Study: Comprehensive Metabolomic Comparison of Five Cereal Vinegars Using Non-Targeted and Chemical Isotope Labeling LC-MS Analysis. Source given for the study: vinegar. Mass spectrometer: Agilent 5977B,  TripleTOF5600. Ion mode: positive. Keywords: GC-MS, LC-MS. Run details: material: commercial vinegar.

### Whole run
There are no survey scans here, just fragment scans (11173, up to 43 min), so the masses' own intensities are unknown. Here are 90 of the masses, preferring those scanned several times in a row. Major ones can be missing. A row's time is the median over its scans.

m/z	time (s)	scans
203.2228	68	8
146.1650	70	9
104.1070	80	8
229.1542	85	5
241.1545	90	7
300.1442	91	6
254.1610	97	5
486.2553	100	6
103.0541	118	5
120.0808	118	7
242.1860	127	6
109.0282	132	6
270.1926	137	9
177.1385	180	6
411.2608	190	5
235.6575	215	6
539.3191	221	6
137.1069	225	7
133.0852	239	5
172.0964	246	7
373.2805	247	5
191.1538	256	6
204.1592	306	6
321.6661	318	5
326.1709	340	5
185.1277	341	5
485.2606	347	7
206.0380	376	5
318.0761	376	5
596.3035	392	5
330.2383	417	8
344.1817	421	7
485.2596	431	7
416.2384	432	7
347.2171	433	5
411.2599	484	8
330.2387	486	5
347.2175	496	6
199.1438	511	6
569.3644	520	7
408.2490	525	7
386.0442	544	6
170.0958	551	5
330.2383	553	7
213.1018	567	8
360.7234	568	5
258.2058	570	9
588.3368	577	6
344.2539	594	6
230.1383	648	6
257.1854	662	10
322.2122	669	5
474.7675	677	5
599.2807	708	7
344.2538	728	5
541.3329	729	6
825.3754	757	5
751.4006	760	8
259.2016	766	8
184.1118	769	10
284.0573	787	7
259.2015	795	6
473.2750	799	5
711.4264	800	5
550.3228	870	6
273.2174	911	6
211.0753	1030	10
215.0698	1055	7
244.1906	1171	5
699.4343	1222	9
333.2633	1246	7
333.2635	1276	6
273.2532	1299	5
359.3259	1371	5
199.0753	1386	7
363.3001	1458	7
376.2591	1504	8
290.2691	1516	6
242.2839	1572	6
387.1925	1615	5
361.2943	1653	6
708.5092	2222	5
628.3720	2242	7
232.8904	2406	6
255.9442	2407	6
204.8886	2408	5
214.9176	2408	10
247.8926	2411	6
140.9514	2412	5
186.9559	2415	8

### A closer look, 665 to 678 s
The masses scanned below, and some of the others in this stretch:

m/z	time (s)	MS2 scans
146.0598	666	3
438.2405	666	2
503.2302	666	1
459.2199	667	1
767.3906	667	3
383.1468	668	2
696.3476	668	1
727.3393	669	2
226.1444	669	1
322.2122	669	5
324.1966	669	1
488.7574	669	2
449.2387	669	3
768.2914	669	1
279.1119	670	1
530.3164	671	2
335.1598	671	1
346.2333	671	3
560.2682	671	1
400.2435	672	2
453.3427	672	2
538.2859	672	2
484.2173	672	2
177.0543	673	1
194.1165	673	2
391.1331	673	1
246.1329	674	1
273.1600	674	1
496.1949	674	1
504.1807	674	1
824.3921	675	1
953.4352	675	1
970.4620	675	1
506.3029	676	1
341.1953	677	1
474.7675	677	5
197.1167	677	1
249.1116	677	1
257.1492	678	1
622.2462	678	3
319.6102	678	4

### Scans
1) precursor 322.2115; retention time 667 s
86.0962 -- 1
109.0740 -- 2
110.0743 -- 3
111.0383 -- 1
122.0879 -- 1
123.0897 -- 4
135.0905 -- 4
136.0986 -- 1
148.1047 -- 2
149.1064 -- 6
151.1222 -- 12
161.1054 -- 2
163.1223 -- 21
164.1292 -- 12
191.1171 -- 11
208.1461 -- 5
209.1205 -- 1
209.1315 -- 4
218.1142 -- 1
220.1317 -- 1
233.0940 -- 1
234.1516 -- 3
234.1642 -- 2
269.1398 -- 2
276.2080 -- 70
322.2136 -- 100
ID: Composition C17H28N3O3+; not identified further. (p = 0.95). Class: Carboxylic acids and derivatives.
Peak assignments:
322.2136 precursor
276.2080 C16H26N3O+ loss of CH2O2
209.1315 C16H17+
191.1171 C11H15N2O+ loss of C6H13NO2
164.1292 C7H18NO3+ loss of C10H10N2
163.1223 C10H15N2+ loss of C7H13NO3
151.1222 C9H15N2+ loss of C8H13NO3
149.1064 C9H13N2+ loss of C8H15NO3

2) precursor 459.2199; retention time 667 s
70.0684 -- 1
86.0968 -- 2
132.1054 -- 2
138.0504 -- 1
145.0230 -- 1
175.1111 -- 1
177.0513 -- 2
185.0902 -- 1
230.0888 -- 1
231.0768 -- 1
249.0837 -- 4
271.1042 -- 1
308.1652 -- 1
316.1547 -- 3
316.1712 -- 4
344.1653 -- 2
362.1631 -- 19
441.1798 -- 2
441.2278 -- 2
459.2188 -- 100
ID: Ion C21H32N4NaO6+, likely [M+Na]+ of C21H32N4O6; structure open. (p = 0.92). Class: Polypeptides. This ion alone may not settle the call.
Peak assignments:
459.2188 precursor
308.1652 C20H22NO2+
175.1111 C12H15O+
145.0230 C2H6N2NaO4+
86.0968 C5H12N+

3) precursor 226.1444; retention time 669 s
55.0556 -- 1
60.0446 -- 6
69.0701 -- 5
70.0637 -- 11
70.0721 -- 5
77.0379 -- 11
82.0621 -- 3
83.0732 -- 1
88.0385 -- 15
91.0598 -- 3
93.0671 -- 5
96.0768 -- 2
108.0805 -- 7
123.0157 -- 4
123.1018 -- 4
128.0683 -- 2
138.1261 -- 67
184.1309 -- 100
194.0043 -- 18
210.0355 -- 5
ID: Fragments with one fitting formula: 108.0805 C7H10N+, 88.0385 C3H6NO2+, 69.0701 C5H9+, 60.0446 C2H6NO+. Formula: undetermined. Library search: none.

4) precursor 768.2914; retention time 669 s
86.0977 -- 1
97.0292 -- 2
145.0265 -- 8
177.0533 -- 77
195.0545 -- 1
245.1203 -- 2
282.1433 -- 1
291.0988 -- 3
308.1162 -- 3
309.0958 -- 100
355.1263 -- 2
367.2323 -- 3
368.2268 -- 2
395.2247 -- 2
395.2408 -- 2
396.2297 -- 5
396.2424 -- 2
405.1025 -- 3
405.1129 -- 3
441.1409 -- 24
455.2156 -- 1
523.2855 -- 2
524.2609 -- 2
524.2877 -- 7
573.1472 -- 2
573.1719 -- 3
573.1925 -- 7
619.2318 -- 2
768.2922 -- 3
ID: Ion C32H50NO20+, likely [M+NH4]+ of C32H46O20; structure open. (p = 0.94). Class: Cinnamic acids and derivatives.
Peak assignments:
768.2922 precursor
524.2877 C27H42NO9+
441.1409 C20H25O11+
309.0958 C15H17O7+

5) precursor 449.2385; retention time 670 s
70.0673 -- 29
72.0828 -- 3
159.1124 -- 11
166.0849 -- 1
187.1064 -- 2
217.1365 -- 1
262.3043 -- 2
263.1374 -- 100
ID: Ion C22H33N4O6+, likely [M+H]+ of C22H32N4O6; structure open. (p = 1.00). Class: Carboxylic acids and derivatives.
Possible structures for C22H32N4O6 [M+H]+ (probability):
CC(C)C(NC(=O)C(N)CO)C(=O)N1CCCC1C(=O)NC(Cc1ccccc1)C(=O)O (in silico), p=0.21
other, p=0.79
Peak assignments:
159.1124 C7H15N2O2+

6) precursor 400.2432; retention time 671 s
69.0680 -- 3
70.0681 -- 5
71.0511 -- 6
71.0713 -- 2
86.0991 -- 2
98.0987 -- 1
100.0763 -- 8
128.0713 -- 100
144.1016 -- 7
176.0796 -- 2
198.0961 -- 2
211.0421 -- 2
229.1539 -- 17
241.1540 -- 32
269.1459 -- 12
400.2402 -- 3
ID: Ion C19H34N3O6+, likely [M+H]+ of C19H33N3O6; structure open. (p = 0.91).
Peak assignments:
400.2402 precursor
241.1540 C12H21N2O3+ loss of C7H13NO3
229.1539 C11H21N2O3+ loss of C8H13NO3
144.1016 C7H14NO2+
128.0713 C6H10NO2+
100.0763 C5H10NO+

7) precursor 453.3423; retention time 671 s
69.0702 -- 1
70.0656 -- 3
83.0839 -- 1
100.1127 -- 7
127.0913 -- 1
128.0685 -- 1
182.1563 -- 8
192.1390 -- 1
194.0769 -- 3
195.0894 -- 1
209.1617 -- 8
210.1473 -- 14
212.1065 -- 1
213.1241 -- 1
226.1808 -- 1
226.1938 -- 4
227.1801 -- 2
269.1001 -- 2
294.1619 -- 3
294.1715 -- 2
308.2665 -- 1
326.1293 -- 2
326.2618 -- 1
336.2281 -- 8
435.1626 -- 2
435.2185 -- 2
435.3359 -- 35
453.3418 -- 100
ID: Tentatively O=C1CCCCC(=O)NCCCCCCNC(=O)CCCCC(=O)NCCCCCCN1 (C24H44N4O4, [M+H]+). (p = 0.65). Class: Lactams.
Possible structures for C24H44N4O4 [M+H]+ (probability):
O=C1CCCCC(=O)NCCCCCCNC(=O)CCCCC(=O)NCCCCCCN1, p=0.65
other, p=0.35
Peak assignments:
453.3418 precursor
435.3359 C24H43N4O3+ loss of H2O
336.2281 C18H30N3O3+ loss of C6H15NO
294.1715 C16H24NO4+ loss of C8H21N3
227.1801 C17H23+
213.1241 C10H17N2O3+
210.1473 C10H18N4O+•
209.1617 C7H21N4O3+
100.1127 C6H14N+
70.0656 C4H8N+

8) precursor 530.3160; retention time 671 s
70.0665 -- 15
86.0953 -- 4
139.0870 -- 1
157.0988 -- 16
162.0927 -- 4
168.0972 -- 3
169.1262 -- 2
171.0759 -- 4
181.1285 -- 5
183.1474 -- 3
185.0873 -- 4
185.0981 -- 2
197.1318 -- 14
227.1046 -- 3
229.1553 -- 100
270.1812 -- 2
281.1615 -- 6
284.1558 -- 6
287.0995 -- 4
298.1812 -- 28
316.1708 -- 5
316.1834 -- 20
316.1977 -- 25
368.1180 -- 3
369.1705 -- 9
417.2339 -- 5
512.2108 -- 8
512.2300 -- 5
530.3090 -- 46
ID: Ion formula probably C24H44N5O8+. (p = 0.51).
Peak assignments:
417.2339 C18H33N4O7+ loss of C6H11NO
316.1977 C13H26N5O4+
316.1834 C9H26N5O7+
316.1708 C10H26N3O8+
284.1558 C8H22N5O6+
229.1553 C11H21N2O3+
197.1318 C15H17+
181.1285 C5H17N4O3+

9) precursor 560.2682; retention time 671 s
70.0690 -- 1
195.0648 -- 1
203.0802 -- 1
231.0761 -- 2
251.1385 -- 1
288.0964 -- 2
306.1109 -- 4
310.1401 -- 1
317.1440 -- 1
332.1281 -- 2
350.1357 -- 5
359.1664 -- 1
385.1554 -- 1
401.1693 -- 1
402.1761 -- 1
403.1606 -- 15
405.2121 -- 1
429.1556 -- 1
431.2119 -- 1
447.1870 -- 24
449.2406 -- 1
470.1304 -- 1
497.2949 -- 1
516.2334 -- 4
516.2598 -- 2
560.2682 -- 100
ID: Ion C25H39N5NaO8+, likely [M+Na]+ of C25H39N5O8; structure open. (p = 0.81).
Peak assignments:
560.2682 precursor
516.2334 C24H35N3NaO8+ loss of CH4N2
231.0761 C12H11N2O3+

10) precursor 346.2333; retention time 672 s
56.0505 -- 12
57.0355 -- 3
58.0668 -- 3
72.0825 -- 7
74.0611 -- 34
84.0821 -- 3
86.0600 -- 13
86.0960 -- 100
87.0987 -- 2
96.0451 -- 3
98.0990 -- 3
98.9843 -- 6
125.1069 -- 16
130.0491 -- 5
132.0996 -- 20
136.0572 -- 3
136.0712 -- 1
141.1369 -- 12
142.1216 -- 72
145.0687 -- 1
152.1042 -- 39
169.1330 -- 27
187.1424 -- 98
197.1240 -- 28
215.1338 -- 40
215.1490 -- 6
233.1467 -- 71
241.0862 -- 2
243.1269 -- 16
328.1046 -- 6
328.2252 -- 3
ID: Composition C16H32N3O5+; not identified further. A better scan would help confirm this.

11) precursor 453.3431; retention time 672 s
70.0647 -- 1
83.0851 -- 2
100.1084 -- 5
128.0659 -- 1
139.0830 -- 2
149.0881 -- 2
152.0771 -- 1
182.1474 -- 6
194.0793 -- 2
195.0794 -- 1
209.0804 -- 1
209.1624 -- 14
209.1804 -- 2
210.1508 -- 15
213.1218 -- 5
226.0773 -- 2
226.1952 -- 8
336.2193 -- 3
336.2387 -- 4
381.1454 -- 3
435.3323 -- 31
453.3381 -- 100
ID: Mass differences fit H2O to 435.3323. Fragments with one fitting formula: 83.0851 C6H11+. Formula: undetermined. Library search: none.

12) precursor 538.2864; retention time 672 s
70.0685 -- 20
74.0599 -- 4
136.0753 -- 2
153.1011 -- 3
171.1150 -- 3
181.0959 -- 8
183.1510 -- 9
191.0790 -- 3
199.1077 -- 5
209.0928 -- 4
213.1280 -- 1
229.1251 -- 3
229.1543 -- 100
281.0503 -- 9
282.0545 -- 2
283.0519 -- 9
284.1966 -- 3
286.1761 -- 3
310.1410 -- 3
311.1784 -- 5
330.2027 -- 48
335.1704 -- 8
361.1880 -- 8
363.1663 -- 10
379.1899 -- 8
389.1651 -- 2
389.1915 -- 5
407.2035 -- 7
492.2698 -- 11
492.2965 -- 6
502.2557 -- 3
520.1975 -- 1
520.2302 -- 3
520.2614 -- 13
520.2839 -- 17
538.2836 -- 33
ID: Appears at about the same time as scan 9, and the two masses fit one molecule, C25H39N5O8, as [M+Na]+ there and [M+H]+ here. The ion is then C25H40N5O8+.
Peak assignments:
538.2836 precursor
389.1915 C17H29N2O8+ loss of C8H11N3
363.1663 C17H23N4O5+ loss of C8H17NO3
330.2027 C15H28N3O5+
281.0503 C10H9N4O6+
229.1543 C11H21N2O3+
199.1077 C9H15N2O3+
74.0599 C3H8NO+

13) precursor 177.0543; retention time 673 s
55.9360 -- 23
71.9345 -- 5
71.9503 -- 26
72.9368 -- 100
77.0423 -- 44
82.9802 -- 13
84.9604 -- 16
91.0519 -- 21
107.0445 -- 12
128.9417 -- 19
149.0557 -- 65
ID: Ion formula probably C10H9O3+. The call may need more than this one scan. Some main peaks are unassigned, so the spectrum may be mixed.

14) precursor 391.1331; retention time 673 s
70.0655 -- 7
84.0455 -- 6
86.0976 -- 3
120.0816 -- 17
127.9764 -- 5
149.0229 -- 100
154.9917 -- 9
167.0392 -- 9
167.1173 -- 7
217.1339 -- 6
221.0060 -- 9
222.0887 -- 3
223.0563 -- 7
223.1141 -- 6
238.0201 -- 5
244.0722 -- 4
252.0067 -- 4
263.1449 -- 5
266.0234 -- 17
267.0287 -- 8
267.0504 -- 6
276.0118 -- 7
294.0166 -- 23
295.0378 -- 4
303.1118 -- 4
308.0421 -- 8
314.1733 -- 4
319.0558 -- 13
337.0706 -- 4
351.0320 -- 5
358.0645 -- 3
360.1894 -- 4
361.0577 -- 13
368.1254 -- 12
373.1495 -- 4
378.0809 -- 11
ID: Fragments with one fitting formula: 120.0816 C8H10N+, 84.0455 C4H6NO+, 70.0655 C4H8N+. Possible markers: 120.0816 (phenylalanine immonium). Formula: undetermined. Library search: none.

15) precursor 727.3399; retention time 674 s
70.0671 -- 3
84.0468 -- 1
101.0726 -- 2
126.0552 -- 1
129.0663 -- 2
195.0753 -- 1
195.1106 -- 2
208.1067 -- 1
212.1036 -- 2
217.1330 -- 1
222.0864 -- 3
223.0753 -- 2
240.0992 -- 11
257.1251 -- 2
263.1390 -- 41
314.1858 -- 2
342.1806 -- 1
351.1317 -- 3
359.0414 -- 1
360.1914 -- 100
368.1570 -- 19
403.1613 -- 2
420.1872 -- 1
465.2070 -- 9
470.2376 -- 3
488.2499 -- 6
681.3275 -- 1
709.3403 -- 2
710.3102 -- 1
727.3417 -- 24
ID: Ranked ion formulas (unconfirmed): C33H51N4O14+ 0.10. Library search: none.

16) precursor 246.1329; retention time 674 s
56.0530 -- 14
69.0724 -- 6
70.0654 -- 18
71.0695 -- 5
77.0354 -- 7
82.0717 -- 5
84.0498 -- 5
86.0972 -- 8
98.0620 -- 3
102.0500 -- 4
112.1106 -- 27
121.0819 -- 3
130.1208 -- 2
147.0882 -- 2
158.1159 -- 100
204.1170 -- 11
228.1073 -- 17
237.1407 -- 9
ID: Ion formula probably C11H20NO5+.

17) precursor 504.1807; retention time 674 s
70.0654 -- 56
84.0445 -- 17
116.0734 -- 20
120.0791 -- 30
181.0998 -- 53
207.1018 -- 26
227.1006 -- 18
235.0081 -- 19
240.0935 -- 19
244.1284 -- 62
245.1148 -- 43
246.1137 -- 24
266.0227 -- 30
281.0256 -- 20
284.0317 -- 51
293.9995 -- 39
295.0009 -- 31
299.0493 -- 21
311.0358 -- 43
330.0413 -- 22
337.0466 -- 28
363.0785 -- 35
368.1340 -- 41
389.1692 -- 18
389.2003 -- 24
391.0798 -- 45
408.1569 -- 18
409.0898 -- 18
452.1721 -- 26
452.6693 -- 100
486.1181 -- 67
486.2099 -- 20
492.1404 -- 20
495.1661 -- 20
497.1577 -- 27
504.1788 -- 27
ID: Fragments with one fitting formula: 84.0445 C4H6NO+, 70.0654 C4H8N+. Possible markers: 84.0445 (glutamate or glutamine fragment), 70.0654 (proline immonium). Formula: undetermined. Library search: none.

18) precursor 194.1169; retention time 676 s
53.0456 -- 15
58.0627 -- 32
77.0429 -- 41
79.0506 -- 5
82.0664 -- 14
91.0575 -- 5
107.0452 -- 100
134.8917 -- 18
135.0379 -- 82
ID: Composition C11H16NO2+; not identified further. Some main peaks are unassigned, so the spectrum may be mixed.

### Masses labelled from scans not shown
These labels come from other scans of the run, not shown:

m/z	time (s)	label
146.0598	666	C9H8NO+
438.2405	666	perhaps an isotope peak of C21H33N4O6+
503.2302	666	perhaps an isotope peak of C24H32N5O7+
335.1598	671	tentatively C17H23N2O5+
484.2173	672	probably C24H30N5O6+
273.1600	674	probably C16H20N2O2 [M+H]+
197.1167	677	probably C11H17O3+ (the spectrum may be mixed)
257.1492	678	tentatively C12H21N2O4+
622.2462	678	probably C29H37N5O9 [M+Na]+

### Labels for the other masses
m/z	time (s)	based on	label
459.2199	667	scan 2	probably C21H32N4O6 [M+Na]+
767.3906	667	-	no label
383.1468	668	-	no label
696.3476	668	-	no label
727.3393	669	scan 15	no label
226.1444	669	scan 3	no label
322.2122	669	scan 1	C17H28N3O3+
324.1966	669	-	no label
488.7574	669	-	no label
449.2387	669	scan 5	probably C22H32N4O6 [M+H]+
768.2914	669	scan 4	probably C32H46O20 [M+NH4]+
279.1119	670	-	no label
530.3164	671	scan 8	tentatively C24H44N5O8+
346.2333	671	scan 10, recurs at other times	probably C16H32N3O5+ (perhaps background, or a peak's tail)
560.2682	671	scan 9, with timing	probably [M+Na]+ of the molecule that gives 538.2859 (C25H39N5O8)
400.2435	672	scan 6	probably C19H33N3O6 [M+H]+
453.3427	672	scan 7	tentatively O=C1CCCCC(=O)NCCCCCCNC(=O)CCCCC(=O)NCCCCCCN1, C24H44N4O4 [M+H]+, usually a lab contaminant
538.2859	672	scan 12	probably C25H39N5O8 [M+H]+
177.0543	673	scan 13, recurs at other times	tentatively C10H9O3+ (the spectrum may be mixed) (perhaps background, or a peak's tail)
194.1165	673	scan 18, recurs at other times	probably C11H16NO2+ (the spectrum may be mixed) (perhaps background, or a peak's tail)
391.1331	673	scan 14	no label
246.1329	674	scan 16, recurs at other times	tentatively C11H20NO5+ (perhaps background, or a peak's tail)
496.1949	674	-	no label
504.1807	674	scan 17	no label
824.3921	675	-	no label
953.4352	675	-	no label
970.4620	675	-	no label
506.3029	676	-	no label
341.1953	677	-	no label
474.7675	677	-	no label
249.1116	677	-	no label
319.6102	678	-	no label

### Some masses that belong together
- At 672 s, 2 masses probably come from one molecule, C25H39N5O8: 538.2859 [M+H]+ and 560.2682 [M+Na]+.